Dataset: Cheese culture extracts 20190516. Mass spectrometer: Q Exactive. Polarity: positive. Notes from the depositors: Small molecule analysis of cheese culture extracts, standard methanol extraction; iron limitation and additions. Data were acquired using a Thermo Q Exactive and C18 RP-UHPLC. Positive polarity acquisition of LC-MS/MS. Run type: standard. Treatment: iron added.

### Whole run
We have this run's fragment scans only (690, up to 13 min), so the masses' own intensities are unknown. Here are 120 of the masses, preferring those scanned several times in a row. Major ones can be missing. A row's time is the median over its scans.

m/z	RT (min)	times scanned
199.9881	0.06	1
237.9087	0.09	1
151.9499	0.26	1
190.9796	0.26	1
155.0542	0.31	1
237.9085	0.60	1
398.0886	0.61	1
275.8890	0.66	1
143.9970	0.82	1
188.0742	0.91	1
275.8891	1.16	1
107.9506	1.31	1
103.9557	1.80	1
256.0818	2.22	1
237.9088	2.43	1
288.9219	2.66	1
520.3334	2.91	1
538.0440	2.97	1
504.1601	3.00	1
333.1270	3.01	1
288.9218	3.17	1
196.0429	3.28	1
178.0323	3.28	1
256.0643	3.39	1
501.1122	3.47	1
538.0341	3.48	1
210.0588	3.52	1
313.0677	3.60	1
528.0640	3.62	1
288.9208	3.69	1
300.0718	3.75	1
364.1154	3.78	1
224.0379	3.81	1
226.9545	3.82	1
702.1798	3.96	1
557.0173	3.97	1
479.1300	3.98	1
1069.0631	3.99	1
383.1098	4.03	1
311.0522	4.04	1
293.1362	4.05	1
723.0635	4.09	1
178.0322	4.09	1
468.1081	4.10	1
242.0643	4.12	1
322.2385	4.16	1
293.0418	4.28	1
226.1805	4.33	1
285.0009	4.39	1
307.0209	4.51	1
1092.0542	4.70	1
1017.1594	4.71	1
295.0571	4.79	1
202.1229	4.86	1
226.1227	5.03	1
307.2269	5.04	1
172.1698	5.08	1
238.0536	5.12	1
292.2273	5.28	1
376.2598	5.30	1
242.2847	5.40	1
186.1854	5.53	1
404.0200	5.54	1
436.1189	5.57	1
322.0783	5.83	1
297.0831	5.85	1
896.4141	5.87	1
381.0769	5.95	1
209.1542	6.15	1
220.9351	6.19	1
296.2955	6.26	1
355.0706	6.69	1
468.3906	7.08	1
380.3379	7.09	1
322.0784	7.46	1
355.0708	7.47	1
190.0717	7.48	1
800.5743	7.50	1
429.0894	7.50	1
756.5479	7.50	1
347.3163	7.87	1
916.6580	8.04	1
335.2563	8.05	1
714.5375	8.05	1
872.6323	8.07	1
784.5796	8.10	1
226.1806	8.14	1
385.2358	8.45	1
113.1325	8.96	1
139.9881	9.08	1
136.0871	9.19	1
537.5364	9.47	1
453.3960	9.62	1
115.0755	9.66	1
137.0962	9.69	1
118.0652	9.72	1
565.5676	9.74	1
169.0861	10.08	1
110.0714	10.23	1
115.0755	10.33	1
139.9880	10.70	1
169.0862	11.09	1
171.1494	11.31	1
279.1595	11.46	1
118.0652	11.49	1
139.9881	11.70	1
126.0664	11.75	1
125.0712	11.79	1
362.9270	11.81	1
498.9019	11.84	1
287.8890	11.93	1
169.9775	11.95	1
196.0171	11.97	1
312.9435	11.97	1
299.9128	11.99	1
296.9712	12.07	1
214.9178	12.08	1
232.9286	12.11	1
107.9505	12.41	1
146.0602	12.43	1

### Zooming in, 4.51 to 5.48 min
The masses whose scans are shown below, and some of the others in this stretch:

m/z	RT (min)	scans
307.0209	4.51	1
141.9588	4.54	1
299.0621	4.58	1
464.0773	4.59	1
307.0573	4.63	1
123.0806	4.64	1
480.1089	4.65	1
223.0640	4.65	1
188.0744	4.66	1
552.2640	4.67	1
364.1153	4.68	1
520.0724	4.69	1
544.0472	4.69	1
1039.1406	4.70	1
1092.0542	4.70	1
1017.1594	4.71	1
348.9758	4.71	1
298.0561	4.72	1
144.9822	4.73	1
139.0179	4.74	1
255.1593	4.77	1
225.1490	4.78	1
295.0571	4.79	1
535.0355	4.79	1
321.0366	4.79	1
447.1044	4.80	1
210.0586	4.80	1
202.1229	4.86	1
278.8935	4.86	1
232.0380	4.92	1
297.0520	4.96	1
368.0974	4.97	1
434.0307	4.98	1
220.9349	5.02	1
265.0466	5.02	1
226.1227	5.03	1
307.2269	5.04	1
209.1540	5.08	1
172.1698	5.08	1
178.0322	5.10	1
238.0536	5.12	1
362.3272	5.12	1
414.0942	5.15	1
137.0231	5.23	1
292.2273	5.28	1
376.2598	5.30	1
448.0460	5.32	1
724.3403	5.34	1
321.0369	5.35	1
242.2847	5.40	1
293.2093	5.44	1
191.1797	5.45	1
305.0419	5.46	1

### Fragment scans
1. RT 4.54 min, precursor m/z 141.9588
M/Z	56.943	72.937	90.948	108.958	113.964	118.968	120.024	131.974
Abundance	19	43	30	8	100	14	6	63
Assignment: Reads as inorganic or metal-containing ion. Estimated probability 0.80.

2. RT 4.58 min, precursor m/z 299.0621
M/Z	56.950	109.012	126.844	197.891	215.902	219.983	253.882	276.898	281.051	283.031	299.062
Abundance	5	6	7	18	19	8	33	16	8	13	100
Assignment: Reads as inorganic or metal-containing ion. Estimated probability 0.80.

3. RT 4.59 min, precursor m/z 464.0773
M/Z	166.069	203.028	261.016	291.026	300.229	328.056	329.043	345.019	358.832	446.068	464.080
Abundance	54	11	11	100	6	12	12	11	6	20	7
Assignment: C20H22N3O4S3+; most likely C20H21N3O4S3 as [M+H]+. No structure assigned. Estimated probability 0.75.
Peak formulas, by exact mass: 166.069: C9H12NS+; 203.028: C10H7N2OS+; 261.016: C12H9N2OS2+; 291.026: C13H11N2O2S2+ (C7H11NO2S lost); 328.056: C13H16N2O4S2+•; 329.043: C16H13N2O2S2+ (C4H9NO2S lost); 345.019: C16H13N2OS3+ (C4H9NO3 lost); 446.068: C20H20N3O3S3+ (H2O lost); 464.080: precursor
Ranked candidates for C20H21N3O4S3 [M+H]+: CC(C1=NC(C)(C(=O)O)CS1)C(O)C1CSC(c2csc(-c3ccccc3O)n2)=N1 (in silico) 0.15; other 0.85

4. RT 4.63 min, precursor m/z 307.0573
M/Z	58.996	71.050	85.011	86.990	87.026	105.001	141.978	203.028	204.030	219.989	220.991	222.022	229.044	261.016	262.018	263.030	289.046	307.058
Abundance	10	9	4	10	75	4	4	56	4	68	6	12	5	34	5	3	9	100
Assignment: C14H15N2O2S2+; most likely C14H14N2O2S2 as [M+H]+. No structure assigned. Estimated probability 0.91.
Peak formulas, by exact mass: 58.996: C2H3S+; 71.050: C4H7O+; 85.011: C4H5S+; 86.990: C3H3OS+; 87.026: C4H7S+; 105.001: C3H5O2S+; 141.978: C5H4NS2+ (C9H11NO2 lost); 203.028: C10H7N2OS+ (C4H8OS lost); 219.989: C10H6NOS2+ (C4H9NO lost); 229.044: C12H9N2OS+ (C2H6OS lost); 261.016: C12H9N2OS2+ (C2H6O lost); 289.046: C14H13N2OS2+ (H2O lost); 307.058: precursor

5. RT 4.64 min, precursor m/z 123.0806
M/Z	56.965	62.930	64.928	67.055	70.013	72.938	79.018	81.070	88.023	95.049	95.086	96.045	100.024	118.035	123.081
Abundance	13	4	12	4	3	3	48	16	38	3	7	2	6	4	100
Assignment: C8H11O+; most likely C8H10O as [M+H]+. No structure assigned. Estimated probability 0.96.
Peak formulas, by exact mass: 67.055: C5H7+ (C3H4O lost); 79.018: C5H3O+ (C3H8 lost); 81.070: C6H9+ (C2H2O lost); 95.049: C6H7O+ (C2H4 lost); 95.086: C7H11+ (CO lost); 123.081: precursor

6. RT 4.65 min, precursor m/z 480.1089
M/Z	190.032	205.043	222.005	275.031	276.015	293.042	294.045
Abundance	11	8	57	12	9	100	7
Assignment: C21H26N3O4S3+; most likely C21H25N3O4S3 as [M+H]+. No structure assigned. Estimated probability 0.96. Likely class: Carboxylic acids and derivatives.
Peak formulas, by exact mass: 190.032: C10H8NOS+; 205.043: C10H9N2OS+; 222.005: C10H8NOS2+; 275.031: C13H11N2OS2+; 293.042: C13H13N2O2S2+ (C8H13NO2S lost)

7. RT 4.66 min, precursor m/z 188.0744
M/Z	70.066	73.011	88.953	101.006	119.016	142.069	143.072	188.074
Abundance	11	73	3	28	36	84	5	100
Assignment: Composition C8H14NO2S+; not identified further. Estimated probability 1.00. Likely class: Carboxylic acids and derivatives. Possibly formed in the source.
Peak formulas, by exact mass: 70.066: C4H8N+ (C4H6O2S lost); 73.011: C3H5S+ (C5H9NO2 lost); 101.006: C4H5OS+ (C4H9NO lost); 119.016: C4H7O2S+ (C4H7N lost); 142.069: C7H12NS+ (CH2O2 lost); 188.074: precursor

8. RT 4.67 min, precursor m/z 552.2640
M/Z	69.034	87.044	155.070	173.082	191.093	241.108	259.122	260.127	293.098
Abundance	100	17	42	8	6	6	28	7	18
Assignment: Composition C24H42NO13+; not identified further. Estimated probability 1.00. Likely class: Carboxylic acids and derivatives.
Peak formulas, by exact mass: 69.034: C4H5O+; 87.044: C4H7O2+; 155.070: C8H11O3+; 173.082: C8H13O4+; 241.108: C12H17O5+; 259.122: C15H17NO3+•

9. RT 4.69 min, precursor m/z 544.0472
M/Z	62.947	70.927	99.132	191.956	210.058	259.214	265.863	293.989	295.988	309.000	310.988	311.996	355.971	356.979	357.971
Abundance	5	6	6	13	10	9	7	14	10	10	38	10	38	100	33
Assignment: Reads as inorganic or metal-containing ion. Estimated probability 0.65.

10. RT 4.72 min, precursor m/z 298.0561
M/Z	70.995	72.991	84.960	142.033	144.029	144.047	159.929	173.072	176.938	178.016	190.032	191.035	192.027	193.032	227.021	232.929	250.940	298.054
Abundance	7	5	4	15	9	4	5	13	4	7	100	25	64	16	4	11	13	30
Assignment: Ranked ion formulas (unconfirmed): C13H16NO3S2+ 0.08. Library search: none.

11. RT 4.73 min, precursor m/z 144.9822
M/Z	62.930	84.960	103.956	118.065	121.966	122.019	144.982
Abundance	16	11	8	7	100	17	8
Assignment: Reads as inorganic or metal-containing ion. Estimated probability 0.80.

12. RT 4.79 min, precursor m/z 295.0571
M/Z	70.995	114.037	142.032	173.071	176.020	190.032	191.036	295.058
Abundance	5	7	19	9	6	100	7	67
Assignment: C13H15N2O2S2+; most likely C13H14N2O2S2 as [M+H]+. No structure assigned. Estimated probability 0.95.
Peak formulas, by exact mass: 70.995: C3H3S+; 114.037: C5H8NS+ (C8H7NO2S lost); 142.032: C6H8NOS+ (C7H7NOS lost); 173.071: C10H9N2O+ (C3H6OS2 lost); 176.020: C6H10NOS2+ (C7H5NO lost); 190.032: C10H8NOS+ (C3H7NOS lost); 295.058: precursor
Ranked candidates for C13H14N2O2S2 [M+H]+: O=CC1CSC(C2CSC(c3ccccc3O)=N2)N1 (in silico) 0.20; other 0.80

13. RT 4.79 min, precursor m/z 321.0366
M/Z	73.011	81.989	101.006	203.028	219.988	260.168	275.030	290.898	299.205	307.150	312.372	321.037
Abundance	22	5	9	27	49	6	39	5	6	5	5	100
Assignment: C14H13N2O3S2+; most likely C14H12N2O3S2 as [M+H]+. No structure assigned. Estimated probability 0.97. Likely class: Carboxylic acids and derivatives.
Peak formulas, by exact mass: 73.011: C3H5S+; 101.006: C4H5OS+; 203.028: C10H7N2OS+ (C4H6O2S lost); 219.988: C10H6NOS2+ (C4H7NO2 lost); 275.030: C13H11N2OS2+ (CH2O2 lost); 321.037: precursor
Ranked candidates for C14H12N2O3S2 [M+H]+: CC1(C(=O)O)CSC(c2csc(-c3ccccc3O)n2)=N1 (in silico) 0.15; other 0.85

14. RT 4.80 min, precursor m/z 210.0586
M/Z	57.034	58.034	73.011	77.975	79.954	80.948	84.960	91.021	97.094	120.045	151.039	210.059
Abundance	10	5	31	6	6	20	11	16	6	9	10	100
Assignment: C10H12NO2S+; most likely C10H11NO2S as [M+H]+. No structure assigned. The call may need more than this one scan. Estimated probability 0.70.
Peak formulas, by exact mass: 57.034: C3H5O+ (C7H7NOS lost); 73.011: C3H5S+ (C7H7NO2 lost); 91.021: C3H7OS+ (C7H5NO lost); 120.045: C7H6NO+ (C3H6OS lost); 210.059: precursor
Ranked candidates for C10H11NO2S [M+H]+: Aerugine, OCC1CSC(c2ccccc2O)=N1 0.32; other 0.68

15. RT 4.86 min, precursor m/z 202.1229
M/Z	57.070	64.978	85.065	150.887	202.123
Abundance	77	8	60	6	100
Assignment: Composition C13H16NO+; not identified further. Estimated probability 0.99.
Peak formulas, by exact mass: 57.070: C4H9+ (C9H7NO lost); 85.065: C5H9O+ (C8H7N lost); 202.123: precursor

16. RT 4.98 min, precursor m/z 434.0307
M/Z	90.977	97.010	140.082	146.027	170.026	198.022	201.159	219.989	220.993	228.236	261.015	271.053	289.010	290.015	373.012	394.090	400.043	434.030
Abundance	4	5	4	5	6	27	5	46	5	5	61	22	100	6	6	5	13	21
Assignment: C18H16N3O4S3+; most likely C18H15N3O4S3 as [M+H]+. No structure assigned. Estimated probability 0.79.
Peak formulas, by exact mass: 97.010: C5H5S+; 140.082: C6H10N3O+; 146.027: C5H8NO2S+; 198.022: C8H8NO3S+; 219.989: C10H6NOS2+; 261.015: C12H9N2OS2+ (C6H7NO3S lost); 271.053: C14H11N2O2S+ (C4H5NO2S2 lost); 289.010: C13H9N2O2S2+ (C5H7NO2S lost); 373.012: C17H13N2O2S3+ (CH3NO2 lost); 400.043: C18H14N3O4S2+ (H2S lost); 434.030: precursor
Ranked candidates for C18H15N3O4S3 [M+H]+: O=C(O)C1CSC(CC(=O)C2CSC(c3csc(-c4ccccc4O)n3)=N2)=N1 (in silico) 0.16; other 0.84

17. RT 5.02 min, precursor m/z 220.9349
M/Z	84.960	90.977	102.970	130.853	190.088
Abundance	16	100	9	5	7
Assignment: Reads as inorganic or metal-containing ion. Estimated probability 0.80.

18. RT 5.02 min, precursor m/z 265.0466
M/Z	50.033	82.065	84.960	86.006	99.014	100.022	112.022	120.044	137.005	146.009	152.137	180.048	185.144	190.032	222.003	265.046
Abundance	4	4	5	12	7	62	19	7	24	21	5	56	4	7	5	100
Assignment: C12H13N2OS2+; most likely C12H12N2OS2 as [M+H]+. No structure assigned. Estimated probability 0.97. Likely class: Phenols.
Peak formulas, by exact mass: 82.065: C5H8N+ (C7H5NOS2 lost); 86.006: C3H4NS+ (C9H9NOS lost); 100.022: C4H6NS+ (C8H7NOS lost); 112.022: C5H6NS+ (C7H7NOS lost); 120.044: C7H6NO+ (C5H7NS2 lost); 137.005: C7H5OS+ (C5H8N2S lost); 146.009: C5H8NS2+ (C7H5NO lost); 180.048: C9H10NOS+ (C3H3NS lost); 190.032: C10H8NOS+ (C2H5NS lost); 265.046: precursor
Ranked candidates for C12H12N2OS2 [M+H]+: Oc1ccccc1C1=NC(C2N=CCS2)CS1 (in silico) 0.15; other 0.85

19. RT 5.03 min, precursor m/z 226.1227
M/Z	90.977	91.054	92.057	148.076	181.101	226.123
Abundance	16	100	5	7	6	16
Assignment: Composition C15H16NO+; not identified further. Estimated probability 1.00.
Peak formulas, by exact mass: 91.054: C7H7+ (C8H9NO lost); 148.076: C9H10NO+ (C6H6 lost); 181.101: C14H13+ (CH3NO lost); 226.123: precursor

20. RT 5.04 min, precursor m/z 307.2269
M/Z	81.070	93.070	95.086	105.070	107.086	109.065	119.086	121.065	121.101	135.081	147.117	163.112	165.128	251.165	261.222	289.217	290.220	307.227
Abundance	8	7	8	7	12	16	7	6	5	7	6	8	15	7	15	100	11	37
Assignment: Composition C19H31O3+; not identified further. Estimated probability 1.00.
Peak formulas, by exact mass: 81.070: C6H9+; 93.070: C7H9+; 95.086: C7H11+; 105.070: C8H9+; 107.086: C8H11+; 109.065: C7H9O+ (C12H22O2 lost); 119.086: C9H11+ (C10H20O3 lost); 121.065: C8H9O+ (C11H22O2 lost); 121.101: C9H13+ (C10H18O3 lost); 135.081: C9H11O+ (C10H20O2 lost); 147.117: C11H15+ (C8H16O3 lost); 163.112: C11H15O+ (C8H16O2 lost); 165.128: C11H17O+ (C8H14O2 lost); 251.165: C15H23O3+ (C4H8 lost); 261.222: C18H29O+ (CH2O2 lost); 289.217: C19H29O2+ (H2O lost); 307.227: precursor

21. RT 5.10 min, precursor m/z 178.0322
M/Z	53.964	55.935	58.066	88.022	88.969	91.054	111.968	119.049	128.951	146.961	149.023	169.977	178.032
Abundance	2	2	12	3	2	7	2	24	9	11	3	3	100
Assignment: Composition C9H8NOS+; not identified further. Possibly formed in the source.

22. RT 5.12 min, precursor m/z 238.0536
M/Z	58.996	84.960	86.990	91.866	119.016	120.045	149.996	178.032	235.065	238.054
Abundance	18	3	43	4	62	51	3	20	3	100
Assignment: C11H12NO3S+; most likely C11H11NO3S as [M+H]+. No structure assigned. Estimated probability 0.99. Likely class: Carboxylic acids and derivatives.
Peak formulas, by exact mass: 58.996: C2H3S+ (C9H9NO3 lost); 86.990: C3H3OS+ (C8H9NO2 lost); 119.016: C4H7O2S+ (C7H5NO lost); 120.045: C7H6NO+ (C4H6O2S lost); 178.032: C9H8NOS+ (C2H4O2 lost); 238.054: precursor
Ranked candidates for C11H11NO3S [M+H]+: COC(=O)C1CSC(c2ccccc2O)=N1 0.46; other 0.54

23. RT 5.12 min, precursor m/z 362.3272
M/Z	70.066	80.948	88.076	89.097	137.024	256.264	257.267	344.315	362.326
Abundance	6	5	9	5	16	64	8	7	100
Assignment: C20H44NO4+; most likely C20H43NO4 as [M+H]+. No structure assigned. Estimated probability 0.94.
Peak formulas, by exact mass: 70.066: C4H8N+; 88.076: C4H10NO+; 89.097: C5H13O+; 256.264: C16H34NO+ (C4H10O3 lost); 362.326: precursor
Ranked candidates for C20H43NO4 [M+H]+: CCCCCCCCCCCCN(CCO)CCOCCOCCO (in silico) 0.15; CCCCCCCCCCCCN(CCOCCO)CCOCCO 0.06; other 0.79

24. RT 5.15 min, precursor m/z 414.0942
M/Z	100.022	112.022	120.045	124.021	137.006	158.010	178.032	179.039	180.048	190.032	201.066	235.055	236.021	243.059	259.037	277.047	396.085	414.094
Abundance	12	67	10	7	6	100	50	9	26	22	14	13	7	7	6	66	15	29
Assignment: C20H20N3O3S2+; most likely C20H19N3O3S2 as [M+H]+. No structure assigned. Estimated probability 0.94.
Peak formulas, by exact mass: 100.022: C4H6NS+; 112.022: C5H6NS+; 120.045: C7H6NO+; 124.021: C6H6NS+; 137.006: C7H5OS+; 158.010: C6H8NS2+; 178.032: C9H8NOS+; 180.048: C9H10NOS+; 190.032: C10H8NOS+; 201.066: C11H9N2O2+; 236.021: C11H10NOS2+ (C9H10N2O2 lost); 243.059: C13H11N2OS+ (C7H9NO2S lost); 259.037: C13H11N2S2+ (C7H9NO3 lost); 277.047: C13H13N2OS2+ (C7H7NO2 lost); 396.085: C20H18N3O2S2+ (H2O lost); 414.094: precursor

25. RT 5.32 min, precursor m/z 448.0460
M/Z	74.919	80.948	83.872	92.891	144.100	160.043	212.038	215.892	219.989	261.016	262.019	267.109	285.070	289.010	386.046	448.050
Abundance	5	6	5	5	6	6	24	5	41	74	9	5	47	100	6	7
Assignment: C19H18N3O4S3+; most likely C19H17N3O4S3 as [M+H]+. No structure assigned. Estimated probability 0.95.
Peak formulas, by exact mass: 160.043: C6H10NO2S+; 212.038: C9H10NO3S+; 219.989: C10H6NOS2+; 261.016: C12H9N2OS2+ (C7H9NO3S lost); 285.070: C15H13N2O2S+ (C4H5NO2S2 lost); 289.010: C13H9N2O2S2+ (C6H9NO2S lost); 386.046: C18H16N3OS3+ (CH2O3 lost); 448.050: precursor

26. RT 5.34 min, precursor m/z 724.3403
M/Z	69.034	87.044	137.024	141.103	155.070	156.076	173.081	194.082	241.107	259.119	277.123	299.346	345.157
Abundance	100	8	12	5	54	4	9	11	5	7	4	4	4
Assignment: C32H54NO17+; most likely C32H50O17 as [M+NH4]+. No structure assigned. Estimated probability 0.93. Likely class: Carboxylic acids and derivatives.
Peak formulas, by exact mass: 69.034: C4H5O+; 87.044: C4H7O2+; 137.024: C7H5O3+; 155.070: C8H11O3+; 173.081: C8H13O4+; 194.082: C10H12NO3+; 241.107: C12H17O5+; 259.119: C12H19O6+; 277.123: C19H17O2+
Ranked candidates for C32H50O17 [M+NH4]+: CC(O)CC(=O)OC(C)CC(=O)OC(C)CC(=O)OC(C)CC(=O)OC(C)CC(=O)OC(C)CC(=O)OC(C)CC(=O)OC(C)CC(=O)O (in silico) 0.23; other 0.77

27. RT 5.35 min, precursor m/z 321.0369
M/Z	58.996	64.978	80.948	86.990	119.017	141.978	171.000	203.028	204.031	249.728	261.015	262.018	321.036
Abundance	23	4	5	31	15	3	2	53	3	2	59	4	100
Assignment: C14H13N2O3S2+; most likely C14H12N2O3S2 as [M+H]+. No structure assigned. Estimated probability 0.97. Likely class: Carboxylic acids and derivatives.
Peak formulas, by exact mass: 58.996: C2H3S+; 86.990: C3H3OS+; 119.017: C4H7O2S+; 141.978: C5H4NS2+ (C9H9NO3 lost); 203.028: C10H7N2OS+ (C4H6O2S lost); 261.015: C12H9N2OS2+ (C2H4O2 lost); 321.036: precursor
Ranked candidates for C14H12N2O3S2 [M+H]+: COC(=O)C1CSC(c2csc(-c3ccccc3O)n2)=N1 0.51; COC(=O)C1CSC(C=Cc2nc3ccc(O)cc3s2)=N1 0.05; other 0.44

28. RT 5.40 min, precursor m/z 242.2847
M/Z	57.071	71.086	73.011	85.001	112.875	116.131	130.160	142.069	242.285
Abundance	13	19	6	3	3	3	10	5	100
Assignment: Composition C16H36N+; not identified further. Estimated probability 1.00. Likely class: Organonitrogen compounds.
Peak formulas, by exact mass: 57.071: C4H9+ (C12H27N lost); 71.086: C5H11+ (C11H25N lost); 130.160: C8H20N+ (C8H16 lost); 242.285: precursor

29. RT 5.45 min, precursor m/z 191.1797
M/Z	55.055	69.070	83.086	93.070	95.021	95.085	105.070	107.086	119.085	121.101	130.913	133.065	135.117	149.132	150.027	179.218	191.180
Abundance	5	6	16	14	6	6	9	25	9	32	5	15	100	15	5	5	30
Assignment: Composition C14H23+; not identified further. Estimated probability 1.00.
Peak formulas, by exact mass: 55.055: C4H7+ (C10H16 lost); 69.070: C5H9+ (C9H14 lost); 83.086: C6H11+ (C8H12 lost); 93.070: C7H9+ (C7H14 lost); 95.085: C7H11+ (C7H12 lost); 105.070: C8H9+ (C6H14 lost); 107.086: C8H11+ (C6H12 lost); 119.085: C9H11+ (C5H12 lost); 121.101: C9H13+ (C5H10 lost); 135.117: C10H15+ (C4H8 lost); 149.132: C11H17+ (C3H6 lost); 191.180: precursor

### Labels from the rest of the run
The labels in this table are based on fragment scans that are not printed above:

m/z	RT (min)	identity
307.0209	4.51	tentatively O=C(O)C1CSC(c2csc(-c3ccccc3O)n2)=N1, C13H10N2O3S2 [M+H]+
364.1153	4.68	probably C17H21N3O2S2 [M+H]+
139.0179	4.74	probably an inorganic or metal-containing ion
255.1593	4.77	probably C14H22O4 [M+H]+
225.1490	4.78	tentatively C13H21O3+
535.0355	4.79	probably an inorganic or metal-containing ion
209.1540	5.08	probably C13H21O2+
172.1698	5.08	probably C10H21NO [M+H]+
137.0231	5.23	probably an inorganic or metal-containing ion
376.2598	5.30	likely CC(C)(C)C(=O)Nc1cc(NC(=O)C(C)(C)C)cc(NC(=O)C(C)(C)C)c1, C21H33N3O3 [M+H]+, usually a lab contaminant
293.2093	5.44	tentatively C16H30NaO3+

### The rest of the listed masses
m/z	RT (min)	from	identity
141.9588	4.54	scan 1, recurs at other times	probably an inorganic or metal-containing ion (perhaps background, or a peak's tail)
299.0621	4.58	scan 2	probably an inorganic or metal-containing ion
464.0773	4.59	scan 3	probably C20H21N3O4S3 [M+H]+
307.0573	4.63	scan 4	probably C14H14N2O2S2 [M+H]+
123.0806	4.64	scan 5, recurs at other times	probably C8H10O [M+H]+ (perhaps background, or a peak's tail)
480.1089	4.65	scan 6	probably C21H25N3O4S3 [M+H]+
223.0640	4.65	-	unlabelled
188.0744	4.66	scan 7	C8H14NO2S+
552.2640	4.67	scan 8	C24H42NO13+
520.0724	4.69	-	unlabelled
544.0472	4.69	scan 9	probably an inorganic or metal-containing ion
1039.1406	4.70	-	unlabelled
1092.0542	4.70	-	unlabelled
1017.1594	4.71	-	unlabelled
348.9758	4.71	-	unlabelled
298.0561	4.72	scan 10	unlabelled
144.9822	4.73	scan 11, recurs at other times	probably an inorganic or metal-containing ion (perhaps background, or a peak's tail)
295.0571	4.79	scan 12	probably C13H14N2O2S2 [M+H]+
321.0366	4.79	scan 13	probably C14H12N2O3S2 [M+H]+
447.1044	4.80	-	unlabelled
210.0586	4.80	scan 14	probably C10H11NO2S [M+H]+
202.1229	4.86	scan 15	C13H16NO+
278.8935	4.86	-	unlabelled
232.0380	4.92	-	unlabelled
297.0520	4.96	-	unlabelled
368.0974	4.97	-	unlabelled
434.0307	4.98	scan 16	probably C18H15N3O4S3 [M+H]+
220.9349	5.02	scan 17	probably an inorganic or metal-containing ion
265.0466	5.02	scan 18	probably C12H12N2OS2 [M+H]+
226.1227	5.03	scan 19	C15H16NO+
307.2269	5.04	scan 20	C19H31O3+
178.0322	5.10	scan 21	probably C9H8NOS+
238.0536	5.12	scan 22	probably C11H11NO3S [M+H]+
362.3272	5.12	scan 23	probably C20H43NO4 [M+H]+
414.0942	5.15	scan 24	probably C20H19N3O3S2 [M+H]+
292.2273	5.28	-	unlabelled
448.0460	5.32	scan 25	probably C19H17N3O4S3 [M+H]+
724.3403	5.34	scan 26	probably C32H50O17 [M+NH4]+
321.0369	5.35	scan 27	probably C14H12N2O3S2 [M+H]+
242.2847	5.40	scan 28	C16H36N+
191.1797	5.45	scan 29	C14H23+
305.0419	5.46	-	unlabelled